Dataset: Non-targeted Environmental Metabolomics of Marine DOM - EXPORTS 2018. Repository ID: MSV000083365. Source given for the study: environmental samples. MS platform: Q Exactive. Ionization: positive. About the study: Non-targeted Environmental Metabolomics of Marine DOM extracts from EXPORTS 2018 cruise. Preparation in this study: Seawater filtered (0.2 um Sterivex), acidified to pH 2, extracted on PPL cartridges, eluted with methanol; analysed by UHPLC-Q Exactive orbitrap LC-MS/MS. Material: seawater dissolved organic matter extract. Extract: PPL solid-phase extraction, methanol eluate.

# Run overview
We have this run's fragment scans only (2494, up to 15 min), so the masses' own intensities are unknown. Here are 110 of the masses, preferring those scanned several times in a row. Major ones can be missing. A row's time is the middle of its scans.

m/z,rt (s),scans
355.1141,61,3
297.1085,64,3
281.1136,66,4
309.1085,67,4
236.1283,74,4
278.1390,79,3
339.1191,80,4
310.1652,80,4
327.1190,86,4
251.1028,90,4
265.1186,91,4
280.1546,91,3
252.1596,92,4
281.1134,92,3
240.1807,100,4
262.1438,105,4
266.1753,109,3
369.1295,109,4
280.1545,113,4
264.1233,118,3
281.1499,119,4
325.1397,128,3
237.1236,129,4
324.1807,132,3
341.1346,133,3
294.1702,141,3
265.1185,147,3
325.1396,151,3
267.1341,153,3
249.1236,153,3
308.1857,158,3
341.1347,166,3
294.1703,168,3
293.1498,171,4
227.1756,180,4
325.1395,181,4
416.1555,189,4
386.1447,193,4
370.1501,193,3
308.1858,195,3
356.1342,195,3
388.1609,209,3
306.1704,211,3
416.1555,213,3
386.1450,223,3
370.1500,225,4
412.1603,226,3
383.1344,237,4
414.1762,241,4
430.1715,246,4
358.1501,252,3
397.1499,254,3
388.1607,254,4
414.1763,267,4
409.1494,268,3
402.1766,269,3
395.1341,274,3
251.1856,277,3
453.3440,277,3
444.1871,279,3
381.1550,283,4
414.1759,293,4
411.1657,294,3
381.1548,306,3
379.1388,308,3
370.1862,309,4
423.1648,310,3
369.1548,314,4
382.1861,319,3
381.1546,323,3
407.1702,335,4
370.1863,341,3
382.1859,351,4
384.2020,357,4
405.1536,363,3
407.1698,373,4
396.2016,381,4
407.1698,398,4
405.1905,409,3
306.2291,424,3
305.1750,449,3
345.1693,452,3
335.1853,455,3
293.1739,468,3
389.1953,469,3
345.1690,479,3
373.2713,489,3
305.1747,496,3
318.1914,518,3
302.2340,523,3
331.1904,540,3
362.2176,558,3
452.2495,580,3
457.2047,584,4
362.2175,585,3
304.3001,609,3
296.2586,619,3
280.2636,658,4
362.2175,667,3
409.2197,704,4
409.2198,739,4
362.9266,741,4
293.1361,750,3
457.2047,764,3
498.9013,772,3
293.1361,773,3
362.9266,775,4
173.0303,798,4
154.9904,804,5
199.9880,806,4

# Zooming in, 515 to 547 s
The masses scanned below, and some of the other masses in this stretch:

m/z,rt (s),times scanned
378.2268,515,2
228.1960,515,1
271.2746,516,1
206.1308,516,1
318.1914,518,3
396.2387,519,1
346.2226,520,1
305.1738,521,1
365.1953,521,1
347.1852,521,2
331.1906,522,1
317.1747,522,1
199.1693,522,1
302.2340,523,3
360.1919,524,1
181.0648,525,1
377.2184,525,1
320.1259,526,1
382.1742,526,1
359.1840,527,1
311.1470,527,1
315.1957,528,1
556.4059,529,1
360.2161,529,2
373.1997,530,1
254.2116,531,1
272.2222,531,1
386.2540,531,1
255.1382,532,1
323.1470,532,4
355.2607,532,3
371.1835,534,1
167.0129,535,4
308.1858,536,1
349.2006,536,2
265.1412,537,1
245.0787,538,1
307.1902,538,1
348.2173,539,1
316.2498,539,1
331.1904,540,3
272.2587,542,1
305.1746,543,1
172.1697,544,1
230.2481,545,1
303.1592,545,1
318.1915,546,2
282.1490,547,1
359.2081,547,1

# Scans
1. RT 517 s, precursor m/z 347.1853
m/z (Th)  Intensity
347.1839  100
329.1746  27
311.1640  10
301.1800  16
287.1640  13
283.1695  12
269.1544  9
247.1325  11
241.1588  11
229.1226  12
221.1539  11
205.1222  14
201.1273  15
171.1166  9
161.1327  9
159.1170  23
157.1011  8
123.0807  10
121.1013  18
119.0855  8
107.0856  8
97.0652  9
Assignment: Composition C20H27O5+; not identified further.
Peaks: 347.1839 C20H27O5+ precursor; 329.1746 C20H25O4+ loss of H2O; 311.1640 C20H23O3+ loss of 2 H2O; 301.1800 C19H25O3+ loss of CH2O2; 287.1640 C18H23O3+ loss of C2H4O2; 283.1695 C19H23O2+ loss of CH2O2 + H2O; 269.1544 C18H21O2+ loss of C2H6O3; 247.1325 C15H19O3+ loss of C5H8O2; 241.1588 C17H21O+ loss of C3H6O4; 229.1226 C15H17O2+ loss of C5H10O3; 221.1539 C14H21O2+ loss of C6H6O3; 205.1222 C13H17O2+ loss of C7H10O3; 201.1273 C14H17O+ loss of C6H10O4; 171.1166 C13H15+ loss of C7H12O5; 161.1327 C12H17+ loss of C8H10O5; 159.1170 C12H15+ loss of C8H12O5; 157.1011 C12H13+ loss of C8H14O5; 121.1013 C9H13+; 119.0855 C9H11+; 107.0856 C8H11+; 97.0652 C6H9O+

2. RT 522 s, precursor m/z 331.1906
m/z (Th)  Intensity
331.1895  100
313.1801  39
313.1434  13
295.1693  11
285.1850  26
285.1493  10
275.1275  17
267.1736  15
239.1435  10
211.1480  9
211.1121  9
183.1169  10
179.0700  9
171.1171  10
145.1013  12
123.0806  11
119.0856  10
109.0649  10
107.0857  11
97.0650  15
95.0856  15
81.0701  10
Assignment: Composition C20H27O4+; not identified further.
Peaks: 331.1895 C20H27O4+ precursor; 313.1801 C20H25O3+ loss of H2O; 295.1693 C20H23O2+ loss of 2 H2O; 285.1850 C19H25O2+ loss of CH2O2; 285.1493 C18H21O3+ loss of C2H6O; 275.1275 C16H19O4+ loss of C4H8; 239.1435 C17H19O+ loss of C3H8O3; 211.1480 C16H19+ loss of C4H8O4; 211.1121 C15H15O+ loss of C5H12O3; 183.1169 C14H15+ loss of C6H12O4; 179.0700 C10H11O3+ loss of C10H16O; 171.1171 C13H15+ loss of C7H12O4; 145.1013 C11H13+ loss of C9H14O4; 119.0856 C9H11+; 109.0649 C7H9O+; 107.0857 C8H11+; 97.0650 C6H9O+; 95.0856 C7H11+; 81.0701 C6H9+

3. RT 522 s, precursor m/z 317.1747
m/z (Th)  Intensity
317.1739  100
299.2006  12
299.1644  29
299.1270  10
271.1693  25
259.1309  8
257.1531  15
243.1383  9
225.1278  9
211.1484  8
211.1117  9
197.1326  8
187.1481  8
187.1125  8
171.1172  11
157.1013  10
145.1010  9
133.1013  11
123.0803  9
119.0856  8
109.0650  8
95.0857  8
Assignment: Likely formula C19H24O4 ([M+H]+, ion C19H25O4+).
Peaks: 317.1739 C19H25O4+ precursor; 299.1644 C19H23O3+ loss of H2O; 271.1693 C18H23O2+ loss of CH2O2; 257.1531 C17H21O2+ loss of C2H4O2; 243.1383 C16H19O2+ loss of C3H6O2; 225.1278 C16H17O+ loss of C3H8O3; 211.1484 C16H19+ loss of C3H6O4; 211.1117 C15H15O+ loss of C4H10O3; 197.1326 C15H17+ loss of C4H8O4; 187.1481 C14H19+ loss of C5H6O4; 187.1125 C13H15O+ loss of C6H10O3; 171.1172 C13H15+ loss of C6H10O4; 157.1013 C12H13+ loss of C7H12O4; 145.1010 C11H13+ loss of C8H12O4; 133.1013 C10H13+ loss of C9H12O4; 119.0856 C9H11+ loss of C10H14O4; 109.0650 C7H9O+; 95.0857 C7H11+

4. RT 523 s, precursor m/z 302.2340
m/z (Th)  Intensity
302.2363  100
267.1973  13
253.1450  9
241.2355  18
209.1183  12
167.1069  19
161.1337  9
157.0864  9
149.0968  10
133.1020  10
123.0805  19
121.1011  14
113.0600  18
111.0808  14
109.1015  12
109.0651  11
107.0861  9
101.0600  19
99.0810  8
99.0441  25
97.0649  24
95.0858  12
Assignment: Precursor loses H2O + NH3 to 267.1973. By mass alone: 157.0864 C8H13O3+, 113.0600 C6H9O2+, 111.0808 C7H11O+, 109.1015 C8H13+, 101.0600 C5H9O2+, 99.0810 C6H11O+, 99.0441 C5H7O2+, 97.0649 C6H9O+, 95.0858 C7H11+. No confident formula. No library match.

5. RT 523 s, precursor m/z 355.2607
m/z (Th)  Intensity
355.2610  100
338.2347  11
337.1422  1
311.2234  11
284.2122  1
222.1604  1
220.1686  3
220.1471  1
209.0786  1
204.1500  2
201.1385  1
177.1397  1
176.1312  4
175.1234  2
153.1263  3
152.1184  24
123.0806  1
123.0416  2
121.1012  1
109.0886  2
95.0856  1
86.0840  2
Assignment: Precursor loses NH3 to 338.2347. By mass alone: 152.1184 C8H14N3+. Ranked ion formulas (unconfirmed): C20H31N6+, score 0.22. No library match.

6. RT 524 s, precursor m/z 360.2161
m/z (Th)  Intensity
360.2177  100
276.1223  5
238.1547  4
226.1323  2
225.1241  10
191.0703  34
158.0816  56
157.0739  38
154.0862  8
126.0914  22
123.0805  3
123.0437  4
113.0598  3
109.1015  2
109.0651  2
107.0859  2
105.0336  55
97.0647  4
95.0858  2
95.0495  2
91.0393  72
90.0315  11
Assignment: Tentative composition C21H30NO4+. This scan alone may not settle the call.
Peaks: 360.2177 C21H30NO4+ precursor; 276.1223 C15H18NO4+ loss of C6H12; 191.0703 C11H11O3+ loss of C10H19NO; 158.0816 C7H12NO3+; 154.0862 C8H12NO2+; 126.0914 C7H12NO+; 123.0437 C7H7O2+; 113.0598 C6H9O2+; 105.0336 C7H5O+; 97.0647 C6H9O+; 91.0393 C3H7O3+

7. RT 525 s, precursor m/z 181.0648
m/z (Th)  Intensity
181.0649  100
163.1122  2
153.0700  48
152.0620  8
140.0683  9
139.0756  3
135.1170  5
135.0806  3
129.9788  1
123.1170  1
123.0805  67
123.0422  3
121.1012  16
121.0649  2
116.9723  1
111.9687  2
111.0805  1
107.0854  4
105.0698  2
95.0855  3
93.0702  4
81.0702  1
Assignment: Tentative composition C13H9O+.

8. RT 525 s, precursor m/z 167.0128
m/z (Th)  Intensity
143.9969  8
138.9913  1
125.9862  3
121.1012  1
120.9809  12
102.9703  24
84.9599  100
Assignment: Reads as inorganic or metal-containing ion.

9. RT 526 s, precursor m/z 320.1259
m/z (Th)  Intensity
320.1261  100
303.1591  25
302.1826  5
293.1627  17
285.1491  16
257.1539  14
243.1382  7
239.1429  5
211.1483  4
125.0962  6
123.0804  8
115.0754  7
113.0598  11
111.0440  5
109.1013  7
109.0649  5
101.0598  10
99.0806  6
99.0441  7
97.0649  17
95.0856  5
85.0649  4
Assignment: By mass alone: 125.0962 C8H13O+, 115.0754 C6H11O2+, 113.0598 C6H9O2+, 111.0440 C6H7O2+, 109.1013 C8H13+, 109.0649 C7H9O+, 101.0598 C5H9O2+, 99.0806 C6H11O+, 99.0441 C5H7O2+, 97.0649 C6H9O+, 95.0856 C7H11+, 85.0649 C5H9O+. No confident formula. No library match.

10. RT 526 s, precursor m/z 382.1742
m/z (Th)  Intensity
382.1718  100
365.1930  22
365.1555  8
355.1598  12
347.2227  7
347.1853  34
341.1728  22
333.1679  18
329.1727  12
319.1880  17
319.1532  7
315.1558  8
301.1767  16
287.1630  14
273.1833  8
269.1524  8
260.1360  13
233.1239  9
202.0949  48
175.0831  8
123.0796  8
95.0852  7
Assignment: By mass alone: 95.0852 C7H11+. No confident formula. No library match.

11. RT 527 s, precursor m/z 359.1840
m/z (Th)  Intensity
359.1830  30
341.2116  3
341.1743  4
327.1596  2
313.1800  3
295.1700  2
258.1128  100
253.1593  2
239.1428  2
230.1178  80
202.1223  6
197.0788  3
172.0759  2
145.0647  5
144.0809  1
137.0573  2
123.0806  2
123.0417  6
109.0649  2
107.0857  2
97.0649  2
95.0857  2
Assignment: Tentative composition C19H28NaO5+. This ion alone may not settle the call. Some main peaks are unassigned, so the spectrum may be mixed.

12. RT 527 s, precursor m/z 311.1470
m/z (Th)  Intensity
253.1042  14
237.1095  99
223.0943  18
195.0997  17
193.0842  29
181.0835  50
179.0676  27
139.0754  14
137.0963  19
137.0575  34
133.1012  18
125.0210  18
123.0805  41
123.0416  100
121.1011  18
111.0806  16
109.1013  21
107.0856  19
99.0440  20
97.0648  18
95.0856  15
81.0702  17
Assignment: By mass alone: 139.0754 C8H11O2+, 137.0963 C9H13O+, 133.1012 C10H13+, 121.1011 C9H13+, 111.0806 C7H11O+, 109.1013 C8H13+, 107.0856 C8H11+, 99.0440 C5H7O2+, 97.0648 C6H9O+, 95.0856 C7H11+, 81.0702 C6H9+. Ranked ion formulas (unconfirmed): C14H24NaO6+, score 0.12. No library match.

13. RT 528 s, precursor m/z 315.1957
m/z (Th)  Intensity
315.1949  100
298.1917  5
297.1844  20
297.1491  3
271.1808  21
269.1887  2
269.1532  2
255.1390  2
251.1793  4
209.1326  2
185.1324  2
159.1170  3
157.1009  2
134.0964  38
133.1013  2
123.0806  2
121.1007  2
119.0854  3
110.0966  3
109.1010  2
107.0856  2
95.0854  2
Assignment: Composition C20H27O3+; not identified further.

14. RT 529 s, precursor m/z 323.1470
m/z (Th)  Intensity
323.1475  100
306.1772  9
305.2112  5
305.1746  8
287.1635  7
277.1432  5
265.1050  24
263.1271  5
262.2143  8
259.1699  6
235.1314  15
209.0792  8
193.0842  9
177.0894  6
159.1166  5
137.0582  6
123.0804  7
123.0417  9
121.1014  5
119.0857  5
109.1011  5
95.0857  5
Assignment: Tentative composition C15H24NaO6+.
Peaks: 323.1475 C15H24NaO6+ precursor; 265.1050 C12H18NaO5+ loss of C3H6O; 263.1271 C15H19O4+; 235.1314 C12H20NaO3+ loss of C3H4O3; 209.0792 C9H14NaO4+ loss of C6H10O2; 193.0842 C9H14NaO3+ loss of C6H10O3; 177.0894 C9H14NaO2+ loss of C6H10O4; 159.1166 C12H15+; 137.0582 C6H10NaO2+ loss of C9H14O4; 123.0417 C5H8NaO2+; 121.1014 C9H13+; 119.0857 C9H11+; 109.1011 C8H13+; 95.0857 C7H11+

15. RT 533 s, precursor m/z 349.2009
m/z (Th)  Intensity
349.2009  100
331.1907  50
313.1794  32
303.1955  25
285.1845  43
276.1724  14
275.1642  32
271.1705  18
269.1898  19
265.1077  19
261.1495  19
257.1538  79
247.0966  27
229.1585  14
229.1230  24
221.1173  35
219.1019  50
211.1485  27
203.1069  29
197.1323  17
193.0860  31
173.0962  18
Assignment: Composition C20H29O5+; not identified further.
Peaks: 349.2009 C20H29O5+ precursor; 331.1907 C20H27O4+ loss of H2O; 313.1794 C20H25O3+ loss of 2 H2O; 303.1955 C19H27O3+ loss of CH2O2; 285.1845 C19H25O2+ loss of CH2O2 + H2O; 276.1724 C17H24O3+•; 275.1642 C17H23O3+ loss of C3H6O2; 271.1705 C18H23O2+ loss of C2H6O3; 269.1898 C19H25O+ loss of CH4O4; 265.1077 C14H17O5+ loss of C6H12; 261.1495 C16H21O3+ loss of C4H8O2; 257.1538 C17H21O2+ loss of C3H8O3; 247.0966 C14H15O4+ loss of C6H14O; 229.1585 C16H21O+ loss of C4H8O4; 229.1230 C15H17O2+ loss of C5H12O3; 221.1173 C13H17O3+ loss of C7H12O2; 219.1019 C13H15O3+ loss of C7H14O2; 211.1485 C16H19+ loss of C4H10O5; 203.1069 C13H15O2+ loss of C7H14O3; 197.1323 C15H17+ loss of C5H12O5; 193.0860 C11H13O3+ loss of C9H16O2; 173.0962 C12H13O+ loss of C8H16O4

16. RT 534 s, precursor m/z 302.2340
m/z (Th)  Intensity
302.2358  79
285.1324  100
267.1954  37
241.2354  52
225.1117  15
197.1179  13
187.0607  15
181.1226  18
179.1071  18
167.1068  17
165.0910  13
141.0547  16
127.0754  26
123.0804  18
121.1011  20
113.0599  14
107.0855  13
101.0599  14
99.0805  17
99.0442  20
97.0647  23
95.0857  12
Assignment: By mass alone: 127.0754 C7H11O2+, 113.0599 C6H9O2+, 101.0599 C5H9O2+, 99.0805 C6H11O+, 99.0442 C5H7O2+, 97.0647 C6H9O+, 95.0857 C7H11+. No confident formula. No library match.

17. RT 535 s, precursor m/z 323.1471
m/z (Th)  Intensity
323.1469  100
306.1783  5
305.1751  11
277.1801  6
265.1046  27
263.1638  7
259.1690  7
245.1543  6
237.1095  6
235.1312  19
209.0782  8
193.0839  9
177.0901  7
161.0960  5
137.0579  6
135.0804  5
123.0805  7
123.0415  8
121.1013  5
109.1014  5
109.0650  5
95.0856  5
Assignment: Likely formula C15H24O6 ([M+Na]+, ion C15H24NaO6+).
Peaks: 323.1469 C15H24NaO6+ precursor; 265.1046 C12H18NaO5+ loss of C3H6O; 237.1095 C11H18NaO4+ loss of C4H6O2; 235.1312 C12H20NaO3+ loss of C3H4O3; 209.0782 C9H14NaO4+ loss of C6H10O2; 193.0839 C9H14NaO3+ loss of C6H10O3; 161.0960 C11H13O+; 137.0579 C6H10NaO2+ loss of C9H14O4; 135.0804 C9H11O+ loss of C6H13NaO5; 123.0415 C5H8NaO2+; 121.1013 C9H13+; 109.1014 C8H13+; 109.0650 C7H9O+; 95.0856 C7H11+

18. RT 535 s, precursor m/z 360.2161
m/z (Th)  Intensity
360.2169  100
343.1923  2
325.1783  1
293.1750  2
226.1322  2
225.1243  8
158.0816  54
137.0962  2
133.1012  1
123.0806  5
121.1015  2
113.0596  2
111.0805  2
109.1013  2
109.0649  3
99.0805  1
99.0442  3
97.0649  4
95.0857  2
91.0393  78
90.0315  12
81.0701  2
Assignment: Tentative composition C21H30NO4+.
Peaks: 360.2169 C21H30NO4+ precursor; 158.0816 C7H12NO3+; 99.0442 C5H7O2+; 97.0649 C6H9O+; 91.0393 C3H7O3+

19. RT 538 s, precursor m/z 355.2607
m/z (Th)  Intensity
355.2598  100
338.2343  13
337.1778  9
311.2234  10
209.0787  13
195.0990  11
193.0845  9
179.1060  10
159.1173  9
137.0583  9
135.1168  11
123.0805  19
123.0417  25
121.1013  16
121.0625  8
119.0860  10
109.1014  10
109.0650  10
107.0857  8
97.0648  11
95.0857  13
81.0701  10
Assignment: Precursor loses NH3 to 338.2343. By mass alone: 159.1173 C12H15+, 135.1168 C10H15+, 121.1013 C9H13+, 119.0860 C9H11+, 109.1014 C8H13+, 109.0650 C7H9O+, 107.0857 C8H11+, 97.0648 C6H9O+, 95.0857 C7H11+, 81.0701 C6H9+. No confident formula. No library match.

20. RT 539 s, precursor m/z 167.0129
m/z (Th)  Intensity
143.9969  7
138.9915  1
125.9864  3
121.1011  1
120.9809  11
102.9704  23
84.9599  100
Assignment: Reads as inorganic or metal-containing ion.

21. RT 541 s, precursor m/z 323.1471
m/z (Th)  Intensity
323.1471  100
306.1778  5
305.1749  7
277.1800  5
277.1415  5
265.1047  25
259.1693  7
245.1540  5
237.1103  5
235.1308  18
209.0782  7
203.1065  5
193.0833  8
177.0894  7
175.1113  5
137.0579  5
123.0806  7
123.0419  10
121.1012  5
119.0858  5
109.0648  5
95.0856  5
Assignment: Tentative composition C15H24NaO6+.
Peaks: 323.1471 C15H24NaO6+ precursor; 277.1415 C14H22NaO4+ loss of CH2O2; 265.1047 C12H18NaO5+ loss of C3H6O; 237.1103 C11H18NaO4+ loss of C4H6O2; 235.1308 C12H20NaO3+ loss of C3H4O3; 209.0782 C9H14NaO4+ loss of C6H10O2; 203.1065 C13H15O2+; 193.0833 C9H14NaO3+ loss of C6H10O3; 177.0894 C9H14NaO2+ loss of C6H10O4; 175.1113 C12H15O+; 137.0579 C6H10NaO2+ loss of C9H14O4; 123.0419 C5H8NaO2+; 121.1012 C9H13+; 119.0858 C9H11+; 109.0648 C7H9O+; 95.0856 C7H11+

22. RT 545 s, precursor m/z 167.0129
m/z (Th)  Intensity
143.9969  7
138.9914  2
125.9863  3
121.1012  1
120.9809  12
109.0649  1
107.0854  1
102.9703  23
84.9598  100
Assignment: Reads as inorganic or metal-containing ion.

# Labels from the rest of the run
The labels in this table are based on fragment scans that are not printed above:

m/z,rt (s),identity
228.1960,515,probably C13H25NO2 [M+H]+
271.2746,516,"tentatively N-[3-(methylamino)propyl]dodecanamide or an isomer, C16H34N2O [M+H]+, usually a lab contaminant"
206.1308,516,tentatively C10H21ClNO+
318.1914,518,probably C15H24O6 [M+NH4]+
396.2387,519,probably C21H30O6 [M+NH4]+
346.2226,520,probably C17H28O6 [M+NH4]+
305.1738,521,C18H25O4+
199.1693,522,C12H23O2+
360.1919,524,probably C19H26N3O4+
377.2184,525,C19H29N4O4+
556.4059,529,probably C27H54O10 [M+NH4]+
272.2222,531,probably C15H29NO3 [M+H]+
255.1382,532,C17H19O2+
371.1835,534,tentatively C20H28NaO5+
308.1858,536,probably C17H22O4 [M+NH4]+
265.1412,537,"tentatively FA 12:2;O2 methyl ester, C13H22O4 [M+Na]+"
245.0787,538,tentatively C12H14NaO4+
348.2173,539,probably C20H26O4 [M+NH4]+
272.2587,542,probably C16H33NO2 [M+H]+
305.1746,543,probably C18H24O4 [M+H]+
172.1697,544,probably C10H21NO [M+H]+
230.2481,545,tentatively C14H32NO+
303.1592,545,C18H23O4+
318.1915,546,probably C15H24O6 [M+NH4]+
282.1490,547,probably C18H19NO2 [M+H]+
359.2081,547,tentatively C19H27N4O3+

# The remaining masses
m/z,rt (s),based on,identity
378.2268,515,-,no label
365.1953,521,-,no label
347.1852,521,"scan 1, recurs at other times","C20H27O5+ (perhaps background, or a peak's tail)"
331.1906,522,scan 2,C20H27O4+
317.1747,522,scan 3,probably C19H24O4 [M+H]+
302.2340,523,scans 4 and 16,no label
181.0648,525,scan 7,tentatively C13H9O+
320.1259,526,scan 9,no label
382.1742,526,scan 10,no label
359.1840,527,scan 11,tentatively C19H28NaO5+ (the spectrum may be mixed)
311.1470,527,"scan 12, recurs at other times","no label (perhaps background, or a peak's tail)"
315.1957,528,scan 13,probably C20H27O3+
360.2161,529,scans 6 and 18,tentatively C21H30NO4+
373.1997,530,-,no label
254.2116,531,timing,probably [M+H-H2O]+ of the molecule that gives 272.2222 (C15H29NO3)
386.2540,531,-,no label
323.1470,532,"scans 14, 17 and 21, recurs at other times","probably C15H24O6 [M+Na]+ (perhaps background, or a peak's tail)"
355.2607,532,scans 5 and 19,no label
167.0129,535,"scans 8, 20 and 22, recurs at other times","probably an inorganic or metal-containing ion (perhaps background, or a peak's tail)"
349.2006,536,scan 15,C20H29O5+
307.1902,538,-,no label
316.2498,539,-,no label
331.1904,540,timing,probably [M+H]+ of the molecule that gives 348.2173 (C20H26O4)

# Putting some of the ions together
- At 531 s, 2 masses probably come from one molecule, C15H29NO3: 272.2222 [M+H]+ and 254.2116 [M+H-H2O]+.
- At 539 s, 2 masses probably come from one molecule, C20H26O4: 348.2173 [M+NH4]+ and 331.1904 [M+H]+.